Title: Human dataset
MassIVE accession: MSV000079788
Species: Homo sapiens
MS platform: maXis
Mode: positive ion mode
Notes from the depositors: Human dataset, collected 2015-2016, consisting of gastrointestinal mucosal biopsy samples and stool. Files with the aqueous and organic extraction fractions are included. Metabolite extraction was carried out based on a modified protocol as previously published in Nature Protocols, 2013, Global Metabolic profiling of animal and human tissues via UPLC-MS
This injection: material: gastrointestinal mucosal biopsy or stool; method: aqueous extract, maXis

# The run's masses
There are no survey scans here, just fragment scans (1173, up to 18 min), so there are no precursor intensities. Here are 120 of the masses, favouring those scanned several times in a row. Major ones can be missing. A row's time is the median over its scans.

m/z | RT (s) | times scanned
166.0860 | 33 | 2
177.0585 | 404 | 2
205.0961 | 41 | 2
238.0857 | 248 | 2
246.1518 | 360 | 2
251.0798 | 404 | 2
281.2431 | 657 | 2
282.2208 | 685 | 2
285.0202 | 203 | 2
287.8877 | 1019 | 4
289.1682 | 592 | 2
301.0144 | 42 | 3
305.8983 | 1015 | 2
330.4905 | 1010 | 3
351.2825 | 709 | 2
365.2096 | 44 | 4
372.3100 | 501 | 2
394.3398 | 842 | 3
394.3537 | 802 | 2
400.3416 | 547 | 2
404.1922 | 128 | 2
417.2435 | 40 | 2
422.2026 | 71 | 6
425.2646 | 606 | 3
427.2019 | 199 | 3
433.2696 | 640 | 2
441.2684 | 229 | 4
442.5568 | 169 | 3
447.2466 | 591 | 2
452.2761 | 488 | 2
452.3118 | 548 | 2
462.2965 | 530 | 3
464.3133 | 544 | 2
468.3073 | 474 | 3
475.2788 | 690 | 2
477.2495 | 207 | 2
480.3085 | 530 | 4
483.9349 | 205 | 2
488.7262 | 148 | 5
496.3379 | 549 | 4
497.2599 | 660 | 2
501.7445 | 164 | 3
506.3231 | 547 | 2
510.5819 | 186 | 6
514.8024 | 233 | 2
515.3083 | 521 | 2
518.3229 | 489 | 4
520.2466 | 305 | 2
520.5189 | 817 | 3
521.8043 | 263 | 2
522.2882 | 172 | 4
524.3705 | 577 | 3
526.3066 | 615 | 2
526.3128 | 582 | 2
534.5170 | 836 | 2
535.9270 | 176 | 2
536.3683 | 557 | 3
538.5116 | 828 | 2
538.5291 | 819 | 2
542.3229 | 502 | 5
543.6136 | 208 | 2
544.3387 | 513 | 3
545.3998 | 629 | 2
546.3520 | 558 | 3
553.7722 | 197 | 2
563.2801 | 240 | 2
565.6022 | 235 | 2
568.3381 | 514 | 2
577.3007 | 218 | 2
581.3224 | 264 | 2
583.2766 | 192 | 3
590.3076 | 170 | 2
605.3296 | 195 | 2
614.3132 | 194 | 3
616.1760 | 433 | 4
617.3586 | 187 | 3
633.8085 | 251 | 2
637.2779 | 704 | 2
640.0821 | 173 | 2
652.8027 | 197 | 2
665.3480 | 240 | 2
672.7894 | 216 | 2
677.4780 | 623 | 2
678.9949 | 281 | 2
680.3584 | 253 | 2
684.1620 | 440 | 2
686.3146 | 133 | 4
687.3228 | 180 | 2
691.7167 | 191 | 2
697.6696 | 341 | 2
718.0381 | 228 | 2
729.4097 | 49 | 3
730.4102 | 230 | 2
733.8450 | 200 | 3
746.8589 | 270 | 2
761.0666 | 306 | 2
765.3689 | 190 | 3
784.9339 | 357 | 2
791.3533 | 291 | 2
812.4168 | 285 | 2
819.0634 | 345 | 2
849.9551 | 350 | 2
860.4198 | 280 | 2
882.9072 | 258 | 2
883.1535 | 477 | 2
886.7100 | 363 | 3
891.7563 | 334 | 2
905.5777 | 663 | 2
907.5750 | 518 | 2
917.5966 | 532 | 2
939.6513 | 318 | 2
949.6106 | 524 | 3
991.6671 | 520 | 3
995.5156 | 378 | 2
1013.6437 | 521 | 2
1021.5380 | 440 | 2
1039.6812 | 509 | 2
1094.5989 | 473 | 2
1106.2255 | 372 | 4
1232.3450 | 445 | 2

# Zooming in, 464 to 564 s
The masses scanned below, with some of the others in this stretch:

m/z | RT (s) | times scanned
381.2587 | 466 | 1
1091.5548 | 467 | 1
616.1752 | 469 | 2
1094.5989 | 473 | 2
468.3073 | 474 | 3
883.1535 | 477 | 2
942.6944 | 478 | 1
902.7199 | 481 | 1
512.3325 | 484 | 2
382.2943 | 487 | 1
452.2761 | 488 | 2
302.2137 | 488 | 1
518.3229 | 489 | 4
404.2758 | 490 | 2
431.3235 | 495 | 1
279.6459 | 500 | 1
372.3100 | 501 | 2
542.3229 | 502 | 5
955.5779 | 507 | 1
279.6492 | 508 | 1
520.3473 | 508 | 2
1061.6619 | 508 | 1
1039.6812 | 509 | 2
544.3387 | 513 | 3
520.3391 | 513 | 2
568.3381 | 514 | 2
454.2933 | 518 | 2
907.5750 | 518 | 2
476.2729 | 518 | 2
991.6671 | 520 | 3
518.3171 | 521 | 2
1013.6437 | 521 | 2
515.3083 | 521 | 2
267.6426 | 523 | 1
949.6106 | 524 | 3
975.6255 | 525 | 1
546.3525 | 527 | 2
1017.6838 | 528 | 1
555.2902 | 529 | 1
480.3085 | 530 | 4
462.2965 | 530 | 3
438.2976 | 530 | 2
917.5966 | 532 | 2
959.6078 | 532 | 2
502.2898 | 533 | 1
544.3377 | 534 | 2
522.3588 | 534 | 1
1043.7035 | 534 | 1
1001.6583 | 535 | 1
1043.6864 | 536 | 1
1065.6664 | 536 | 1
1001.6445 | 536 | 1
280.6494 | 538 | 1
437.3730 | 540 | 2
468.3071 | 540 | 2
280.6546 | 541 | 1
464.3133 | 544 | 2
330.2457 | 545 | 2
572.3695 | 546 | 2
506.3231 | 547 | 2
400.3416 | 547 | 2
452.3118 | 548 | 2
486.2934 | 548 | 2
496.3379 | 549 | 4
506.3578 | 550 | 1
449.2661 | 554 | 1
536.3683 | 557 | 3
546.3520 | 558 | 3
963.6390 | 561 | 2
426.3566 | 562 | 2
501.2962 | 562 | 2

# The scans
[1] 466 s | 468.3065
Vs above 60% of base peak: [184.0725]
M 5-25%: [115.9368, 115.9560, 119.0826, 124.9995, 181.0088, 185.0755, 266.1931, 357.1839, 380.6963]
Best ion formula, uncertain: C22H47NO7P+. Likely class: Glycerophospholipids.
Peak assignments: 124.9995: C2H6O4P+; 184.0725: C5H15NO4P+

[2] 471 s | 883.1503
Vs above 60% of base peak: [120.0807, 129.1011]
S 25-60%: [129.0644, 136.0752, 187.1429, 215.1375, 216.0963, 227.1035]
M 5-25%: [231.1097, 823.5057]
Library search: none. No confident formula.

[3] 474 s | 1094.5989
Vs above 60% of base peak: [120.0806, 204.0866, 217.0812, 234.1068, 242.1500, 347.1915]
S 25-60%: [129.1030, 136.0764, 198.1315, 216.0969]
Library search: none. No confident formula.

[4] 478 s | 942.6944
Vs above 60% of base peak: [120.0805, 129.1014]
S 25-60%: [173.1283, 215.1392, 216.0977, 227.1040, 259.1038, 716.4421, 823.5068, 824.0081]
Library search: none. No confident formula.

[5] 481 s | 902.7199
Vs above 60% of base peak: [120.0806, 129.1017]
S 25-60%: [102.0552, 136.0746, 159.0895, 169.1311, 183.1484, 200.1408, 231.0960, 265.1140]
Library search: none. No confident formula. Fragments with one fitting formula: 102.0552 C4H8NO2+.

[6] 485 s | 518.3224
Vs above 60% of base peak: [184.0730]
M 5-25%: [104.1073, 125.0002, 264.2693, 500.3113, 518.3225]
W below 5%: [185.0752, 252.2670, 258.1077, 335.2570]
Level 3: LPC 18:3 | C26H48NO7P | [M+H]+. Double-bond position and branching are not determined.
Peak assignments: 104.1073: C5H14NO+; 125.0002: C2H6O4P+; 184.0730: C5H15NO4P+; 264.2693: C18H34N+; 500.3113: C26H47NO6P+ loss of H2O; 518.3225: C26H49NO7P+ precursor

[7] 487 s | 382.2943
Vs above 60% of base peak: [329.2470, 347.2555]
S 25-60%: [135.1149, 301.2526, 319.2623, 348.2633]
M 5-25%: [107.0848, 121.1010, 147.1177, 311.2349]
The ion is C22H40NO4+.
Peak assignments: 107.0848: C8H11+; 121.1010: C9H13+; 135.1149: C10H15+; 147.1177: C11H15+; 301.2526: C21H33O+; 311.2349: C22H31O+; 319.2623: C21H35O2+ loss of CH5NO2; 329.2470: C22H33O2+ loss of 2 H2O + NH3; 347.2555: C22H35O3+ loss of H2O + NH3

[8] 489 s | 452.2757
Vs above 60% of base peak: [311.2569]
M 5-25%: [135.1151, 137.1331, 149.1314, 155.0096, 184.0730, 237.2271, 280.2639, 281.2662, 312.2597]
The ion is C21H43NO7P+. Likely class: Glycerophospholipids.
Peak assignments: 135.1151: C10H15+; 137.1331: C10H17+; 149.1314: C11H17+; 155.0096: C3H8O5P+; 184.0730: C5H15NO4P+; 280.2639: C18H34NO+; 311.2569: C19H35O3+

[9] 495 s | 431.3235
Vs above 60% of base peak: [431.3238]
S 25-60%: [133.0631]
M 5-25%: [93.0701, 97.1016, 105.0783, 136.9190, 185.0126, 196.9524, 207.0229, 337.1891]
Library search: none. No confident formula. Fragments with one fitting formula: 97.1016 C7H13+, 93.0701 C7H9+.

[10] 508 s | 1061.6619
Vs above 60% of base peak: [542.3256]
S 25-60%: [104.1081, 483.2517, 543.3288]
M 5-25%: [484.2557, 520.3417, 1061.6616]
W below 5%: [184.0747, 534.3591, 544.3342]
Best ion formula, uncertain: C52H100N2NaO14P2+. Much of the strong signal is not assigned to this ion.

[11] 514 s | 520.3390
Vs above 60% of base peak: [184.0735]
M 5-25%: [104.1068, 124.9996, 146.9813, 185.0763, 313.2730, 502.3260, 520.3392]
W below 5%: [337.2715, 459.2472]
Ion C26H51NO7P+, likely [M+H]+ of C26H50NO7P; structure open. Likely class: Glycerophospholipids.
Peak assignments: 104.1068: C5H14NO+; 124.9996: C2H6O4P+; 313.2730: C19H37O3+; 337.2715: C21H37O3+; 502.3260: C26H49NO6P+ loss of H2O; 520.3392: C26H51NO7P+ precursor

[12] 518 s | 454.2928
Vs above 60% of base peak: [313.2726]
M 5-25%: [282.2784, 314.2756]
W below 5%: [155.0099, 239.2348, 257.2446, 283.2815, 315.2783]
[M+H]+ of LPE 16:0, C21H44NO7P (rule-based lipid annotation).
Peak assignments: 155.0099: C3H8O5P+; 282.2784: C18H36NO+; 313.2726: C19H37O3+

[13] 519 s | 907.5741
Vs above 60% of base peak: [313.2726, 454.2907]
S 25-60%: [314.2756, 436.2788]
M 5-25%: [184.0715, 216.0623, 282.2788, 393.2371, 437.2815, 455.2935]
Comes out with scan 12, and the two masses fit one molecule, C21H44NO7P, as [M+H]+ there and [2M+H]+ here. So this ion is probably C42H89N2O14P2+.
Peak assignments: 184.0715: C5H15NO4P+; 216.0623: C5H15NO6P+; 282.2788: C18H36NO+; 313.2726: C19H37O3+

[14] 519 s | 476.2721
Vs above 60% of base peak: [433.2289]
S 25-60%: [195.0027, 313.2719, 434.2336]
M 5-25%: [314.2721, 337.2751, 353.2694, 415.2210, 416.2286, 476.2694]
Appears at about the same time as scan 12, and together they fit one molecule, C21H44NO7P, as [M+H]+ there and [M+Na]+ here. Level 3: C21H44NO7P | [M+Na]+ | LPE 16:0 or isomer. Belongs to lysophosphatidylethanolamine.
Peak assignments: 195.0027: C3H9NaO6P+; 313.2719: C19H37O3+; 415.2210: C19H37NaO6P+ loss of C2H7NO; 433.2289: C19H39NaO7P+ loss of C2H5N; 476.2694: C21H44NNaO7P+ precursor

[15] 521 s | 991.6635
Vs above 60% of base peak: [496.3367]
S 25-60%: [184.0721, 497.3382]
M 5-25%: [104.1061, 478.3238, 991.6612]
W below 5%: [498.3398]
The ion is C48H101N2O14P2+. Likely class: Glycerophospholipids.
Peak assignments: 104.1061: C5H14NO+; 184.0721: C5H15NO4P+; 991.6612: C48H101N2O14P2+ precursor

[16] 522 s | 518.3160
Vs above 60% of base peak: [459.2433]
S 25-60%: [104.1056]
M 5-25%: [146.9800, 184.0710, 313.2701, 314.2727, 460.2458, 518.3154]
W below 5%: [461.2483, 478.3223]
Lipid LPC 16:0 (C24H50NO7P, [M+Na]+); chains and positions are not fixed.
Peak assignments: 104.1056: C5H14NO+; 313.2701: C19H37O3+; 459.2433: C21H41NaO7P+ loss of C3H9N; 518.3154: C24H50NNaO7P+ precursor

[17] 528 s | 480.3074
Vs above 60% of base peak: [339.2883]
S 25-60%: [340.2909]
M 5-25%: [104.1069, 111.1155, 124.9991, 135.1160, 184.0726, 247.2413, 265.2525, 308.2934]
The ion is C23H47NO7P+. Likely class: Glycerophospholipids.
Peak assignments: 104.1069: C5H14NO+; 111.1155: C8H15+; 124.9991: C2H6O4P+; 135.1160: C10H15+; 184.0726: C5H15NO4P+; 247.2413: C18H31+; 265.2525: C18H33O+; 308.2934: C20H38NO+; 339.2883: C21H39O3+

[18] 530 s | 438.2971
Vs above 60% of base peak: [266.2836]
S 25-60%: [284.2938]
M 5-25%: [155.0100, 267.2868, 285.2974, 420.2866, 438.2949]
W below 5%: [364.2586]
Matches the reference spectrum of LPE O-16:1: C21H44NO6P, ion [M+H]+. Compound class: ether lysophosphatidylethanolamine.
Peak assignments: 155.0100: C3H8O5P+; 266.2836: C18H36N+; 284.2938: C18H38NO+; 364.2586: C18H39NO4P+ loss of C3H6O2; 420.2866: C21H43NO5P+ loss of H2O; 438.2949: C21H45NO6P+ precursor

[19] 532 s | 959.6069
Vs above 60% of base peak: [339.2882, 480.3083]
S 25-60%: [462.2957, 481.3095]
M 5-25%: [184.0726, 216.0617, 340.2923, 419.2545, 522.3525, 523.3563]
The ion is C46H93N2O14P2+. Likely class: Glycerophospholipids.
Peak assignments: 184.0726: C5H15NO4P+; 216.0617: C5H15NO6P+

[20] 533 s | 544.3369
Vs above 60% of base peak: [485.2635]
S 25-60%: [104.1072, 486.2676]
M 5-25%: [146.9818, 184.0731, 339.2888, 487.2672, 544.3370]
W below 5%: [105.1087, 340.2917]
Ion C26H52NNaO7P+, likely [M+Na]+ of C26H52NO7P; structure open. Likely class: Glycerophospholipids.
Peak assignments: 104.1072: C5H14NO+; 146.9818: C2H5NaO4P+; 485.2635: C23H43NaO7P+ loss of C3H9N; 544.3370: C26H52NNaO7P+ precursor

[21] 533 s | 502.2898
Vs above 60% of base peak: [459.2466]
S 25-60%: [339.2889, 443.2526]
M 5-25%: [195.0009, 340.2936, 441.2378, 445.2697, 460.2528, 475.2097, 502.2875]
The ion is C23H46NNaO7P+. Likely class: Glycerophospholipids.
Peak assignments: 195.0009: C3H9NaO6P+; 441.2378: C21H39NaO6P+ loss of C2H7NO; 459.2466: C21H41NaO7P+ loss of C2H5N; 502.2875: C23H46NNaO7P+ precursor

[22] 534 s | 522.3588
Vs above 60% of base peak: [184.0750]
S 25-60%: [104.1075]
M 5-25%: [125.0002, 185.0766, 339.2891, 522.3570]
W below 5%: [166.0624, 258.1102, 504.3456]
Appears at about the same time as scan 20, and together they fit one molecule, C26H52NO7P, as [M+Na]+ there and [M+H]+ here. C26H52NO7P, seen as [M+H]+: LPC 18:1. The chain is known only by its carbons and double bonds. (lysophosphatidylcholine).
Peak assignments: 104.1075: C5H14NO+; 125.0002: C2H6O4P+; 166.0624: C5H13NO3P+; 184.0750: C12H10NO+; 339.2891: C21H39O3+; 504.3456: C26H51NO6P+ loss of H2O; 522.3570: C26H53NO7P+ precursor

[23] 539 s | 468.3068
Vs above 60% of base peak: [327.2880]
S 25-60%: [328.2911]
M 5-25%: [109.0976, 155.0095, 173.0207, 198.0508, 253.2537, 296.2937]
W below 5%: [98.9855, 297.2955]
Fragments are those of a lysophosphatidylethanolamine. Mass fits LPE 17:0, C22H46NO7P, as [M+H]+.
Peak assignments: 155.0095: C3H8O5P+; 173.0207: C3H10O6P+; 198.0508: C5H13NO5P+; 253.2537: C17H33O+; 296.2937: C19H38NO+; 327.2880: C20H39O3+

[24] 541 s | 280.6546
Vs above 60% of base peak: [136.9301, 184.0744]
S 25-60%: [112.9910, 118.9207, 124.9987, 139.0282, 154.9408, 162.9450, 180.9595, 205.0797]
Likely inorganic or metal-containing ion. This scan alone may not settle the call.

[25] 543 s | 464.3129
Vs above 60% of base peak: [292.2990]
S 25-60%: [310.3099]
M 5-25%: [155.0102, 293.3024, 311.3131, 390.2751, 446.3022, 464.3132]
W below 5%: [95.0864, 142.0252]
[M+H]+ of LPE O-18:2, C23H46NO6P; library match, given at the level the spectrum supports. Double-bond position and branching are not determined. Belongs to ether lysophosphatidylethanolamine.
Peak assignments: 155.0102: C3H8O5P+; 292.2990: C20H38N+; 310.3099: C20H40NO+; 390.2751: C20H41NO4P+ loss of C3H6O2; 446.3022: C23H45NO5P+ loss of H2O; 464.3132: C23H47NO6P+ precursor

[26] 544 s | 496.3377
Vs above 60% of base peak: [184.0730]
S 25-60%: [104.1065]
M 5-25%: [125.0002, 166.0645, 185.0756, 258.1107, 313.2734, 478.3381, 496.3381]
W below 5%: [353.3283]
LPC 16:0, C24H50NO7P, [M+H]+; lysophosphatidylcholine by its class-specific fragments.
Peak assignments: 104.1065: C5H14NO+; 125.0002: C2H6O4P+; 166.0645: C12H8N+; 184.0730: C5H15NO4P+; 313.2734: C19H37O3+; 496.3381: C24H51NO7P+ precursor

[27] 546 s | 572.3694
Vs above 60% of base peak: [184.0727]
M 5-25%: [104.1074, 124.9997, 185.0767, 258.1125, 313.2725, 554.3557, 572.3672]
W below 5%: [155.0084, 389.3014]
Level 3: LPC 22:4 | C30H54NO7P | [M+H]+.
Peak assignments: 104.1074: C5H14NO+; 124.9997: C2H6O4P+; 184.0727: C5H15NO4P+; 258.1125: C15H16NO3+; 313.2725: C19H37O3+; 389.3014: C25H41O3+; 554.3557: C30H53NO6P+ loss of H2O; 572.3672: C30H55NO7P+ precursor

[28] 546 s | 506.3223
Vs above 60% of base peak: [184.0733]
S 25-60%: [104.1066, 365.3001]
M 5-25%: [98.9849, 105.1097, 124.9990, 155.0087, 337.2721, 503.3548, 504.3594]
The ion is C25H49NO7P+. Likely class: Glycerophospholipids.
Peak assignments: 98.9849: H4O4P+; 104.1066: C5H14NO+; 124.9990: C2H6O4P+; 155.0087: C3H8O5P+; 184.0733: C5H15NO4P+; 337.2721: C21H37O3+

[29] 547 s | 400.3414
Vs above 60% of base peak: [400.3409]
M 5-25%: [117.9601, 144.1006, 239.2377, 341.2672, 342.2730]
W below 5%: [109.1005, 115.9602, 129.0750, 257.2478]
The ion is C23H46NO4+. Likely class: Fatty Acyls.
Peak assignments: 109.1005: C8H13+; 144.1006: C7H14NO2+; 239.2377: C16H31O+; 257.2478: C16H33O2+; 341.2672: C20H37O4+ loss of C3H9N; 400.3409: C23H46NO4+ precursor

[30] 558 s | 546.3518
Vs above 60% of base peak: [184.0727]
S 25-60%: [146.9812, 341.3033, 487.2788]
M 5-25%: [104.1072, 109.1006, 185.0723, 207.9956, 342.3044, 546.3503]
The ion is C26H54NNaO7P+. Likely class: Glycerophospholipids.
Peak assignments: 104.1072: C5H14NO+; 109.1006: C8H13+; 146.9812: C2H5NaO4P+; 341.3033: C21H41O3+; 487.2788: C23H45NaO7P+ loss of C3H9N; 546.3503: C26H54NNaO7P+ precursor

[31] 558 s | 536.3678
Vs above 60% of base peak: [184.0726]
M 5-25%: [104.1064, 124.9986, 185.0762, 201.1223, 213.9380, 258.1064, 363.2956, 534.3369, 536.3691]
[M+H]+ of LPC 19:1, C27H54NO7P (rule-based lipid annotation).
Peak assignments: 104.1064: C5H14NO+; 124.9986: C2H6O4P+; 184.0726: C5H15NO4P+; 536.3691: C27H55NO7P+ precursor

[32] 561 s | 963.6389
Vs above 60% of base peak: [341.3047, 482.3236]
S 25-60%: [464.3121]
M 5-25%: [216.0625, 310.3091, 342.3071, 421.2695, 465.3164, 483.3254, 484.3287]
The ion is C46H97N2O14P2+. Likely class: Glycerophospholipids.
Peak assignments: 216.0625: C5H15NO6P+; 310.3091: C20H40NO+

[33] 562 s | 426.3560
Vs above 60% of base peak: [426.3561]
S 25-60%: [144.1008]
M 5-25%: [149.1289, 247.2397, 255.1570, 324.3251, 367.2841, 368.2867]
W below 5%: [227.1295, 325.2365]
The ion is C25H48NO4+. Likely class: Fatty Acyls.
Peak assignments: 144.1008: C7H14NO2+; 247.2397: C18H31+; 255.1570: C14H23O4+; 324.3251: C21H42NO+; 325.2365: C19H33O4+; 367.2841: C22H39O4+ loss of C3H9N; 426.3561: C25H48NO4+ precursor

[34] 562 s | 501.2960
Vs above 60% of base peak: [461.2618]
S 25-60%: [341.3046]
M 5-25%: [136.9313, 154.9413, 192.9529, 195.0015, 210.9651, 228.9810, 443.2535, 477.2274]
The ion is C24H47NaO7P+. This ion alone may not settle the call.
Peak assignments: 195.0015: C3H9NaO6P+; 341.3046: C21H41O3+

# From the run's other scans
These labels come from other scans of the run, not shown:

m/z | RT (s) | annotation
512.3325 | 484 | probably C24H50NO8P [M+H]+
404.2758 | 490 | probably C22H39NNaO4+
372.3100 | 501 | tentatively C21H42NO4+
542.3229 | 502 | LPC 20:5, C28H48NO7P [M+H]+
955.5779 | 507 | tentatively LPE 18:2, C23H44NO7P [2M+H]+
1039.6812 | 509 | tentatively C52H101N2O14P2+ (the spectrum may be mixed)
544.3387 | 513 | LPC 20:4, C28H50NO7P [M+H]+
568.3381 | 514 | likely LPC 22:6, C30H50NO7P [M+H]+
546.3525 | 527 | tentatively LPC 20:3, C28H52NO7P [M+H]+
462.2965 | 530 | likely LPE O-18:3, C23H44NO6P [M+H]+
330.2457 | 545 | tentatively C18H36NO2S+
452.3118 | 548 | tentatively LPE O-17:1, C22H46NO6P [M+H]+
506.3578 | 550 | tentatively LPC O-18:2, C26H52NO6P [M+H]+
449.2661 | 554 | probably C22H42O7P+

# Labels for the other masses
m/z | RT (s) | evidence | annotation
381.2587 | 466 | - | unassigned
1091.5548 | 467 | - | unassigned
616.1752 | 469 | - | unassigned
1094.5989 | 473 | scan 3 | unassigned
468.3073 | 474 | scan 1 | tentatively C22H47NO7P+
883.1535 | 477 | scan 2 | unassigned
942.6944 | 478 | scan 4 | unassigned
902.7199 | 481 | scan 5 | unassigned
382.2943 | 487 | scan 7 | C22H40NO4+
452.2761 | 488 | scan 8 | C21H43NO7P+
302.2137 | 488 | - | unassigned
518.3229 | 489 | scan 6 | LPC 18:3, C26H48NO7P [M+H]+
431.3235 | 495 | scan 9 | unassigned
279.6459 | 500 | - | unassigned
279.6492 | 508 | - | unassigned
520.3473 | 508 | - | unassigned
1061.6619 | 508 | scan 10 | tentatively C52H100N2NaO14P2+ (the spectrum may be mixed)
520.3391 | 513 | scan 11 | probably C26H50NO7P [M+H]+
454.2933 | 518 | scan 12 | LPE 16:0, C21H44NO7P [M+H]+
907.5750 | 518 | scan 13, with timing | probably [2M+H]+ of the molecule that gives 454.2933 (LPE 16:0)
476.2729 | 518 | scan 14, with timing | probably [M+Na]+ of the molecule that gives 454.2933 (LPE 16:0)
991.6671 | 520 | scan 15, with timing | probably [2M+H]+ of the molecule that gives 518.3171 (LPC 16:0)
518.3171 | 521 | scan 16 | LPC 16:0, C24H50NO7P [M+Na]+
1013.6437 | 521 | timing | probably [2M+Na]+ of the molecule that gives 518.3171 (LPC 16:0)
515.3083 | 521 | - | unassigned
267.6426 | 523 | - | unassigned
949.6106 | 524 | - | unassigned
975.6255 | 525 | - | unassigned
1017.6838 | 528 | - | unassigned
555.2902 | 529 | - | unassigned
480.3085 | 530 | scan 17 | C23H47NO7P+
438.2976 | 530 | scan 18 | putatively LPE O-16:1, C21H44NO6P [M+H]+
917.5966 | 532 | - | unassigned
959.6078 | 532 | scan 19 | C46H93N2O14P2+
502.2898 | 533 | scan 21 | C23H46NNaO7P+
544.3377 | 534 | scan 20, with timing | probably [M+Na]+ of the molecule that gives 522.3588 (putatively LPC 18:1)
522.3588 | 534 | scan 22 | putatively LPC 18:1, C26H52NO7P [M+H]+
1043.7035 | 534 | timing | probably [2M+H]+ of the molecule that gives 522.3588 (putatively LPC 18:1)
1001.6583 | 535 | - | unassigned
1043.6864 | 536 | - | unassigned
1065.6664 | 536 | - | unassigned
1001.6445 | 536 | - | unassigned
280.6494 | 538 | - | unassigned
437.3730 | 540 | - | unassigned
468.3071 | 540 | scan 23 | LPE 17:0, C22H46NO7P [M+H]+
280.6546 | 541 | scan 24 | probably an inorganic or metal-containing ion
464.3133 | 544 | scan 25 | putatively LPE O-18:2, C23H46NO6P [M+H]+
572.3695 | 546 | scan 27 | LPC 22:4, C30H54NO7P [M+H]+
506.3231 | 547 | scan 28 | C25H49NO7P+
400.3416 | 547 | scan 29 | C23H46NO4+
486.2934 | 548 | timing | probably [M+Na]+ of the molecule that gives 464.3133 (putatively LPE O-18:2)
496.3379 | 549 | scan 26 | LPC 16:0, C24H50NO7P [M+H]+
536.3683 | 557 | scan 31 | LPC 19:1, C27H54NO7P [M+H]+
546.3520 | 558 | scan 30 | C26H54NNaO7P+
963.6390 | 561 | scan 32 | C46H97N2O14P2+
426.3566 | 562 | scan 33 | C25H48NO4+
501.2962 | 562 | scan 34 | probably C24H47NaO7P+

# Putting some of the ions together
- At 518 s, 3 masses probably come from one molecule, LPE 16:0 (C21H44NO7P): 454.2933 [M+H]+, 476.2729 [M+Na]+ and 907.5750 [2M+H]+.
- At 521 s, 3 masses probably come from one molecule, LPC 16:0 (C24H50NO7P): 518.3171 [M+Na]+, 991.6671 [2M+H]+ and 1013.6437 [2M+Na]+.
- At 534 s, 3 masses probably come from one molecule, putatively LPC 18:1 (C26H52NO7P): 522.3588 [M+H]+, 544.3377 [M+Na]+ and 1043.7035 [2M+H]+.
- At 544 s, 2 masses probably come from one molecule, putatively LPE O-18:2 (C23H46NO6P): 464.3133 [M+H]+ and 486.2934 [M+Na]+.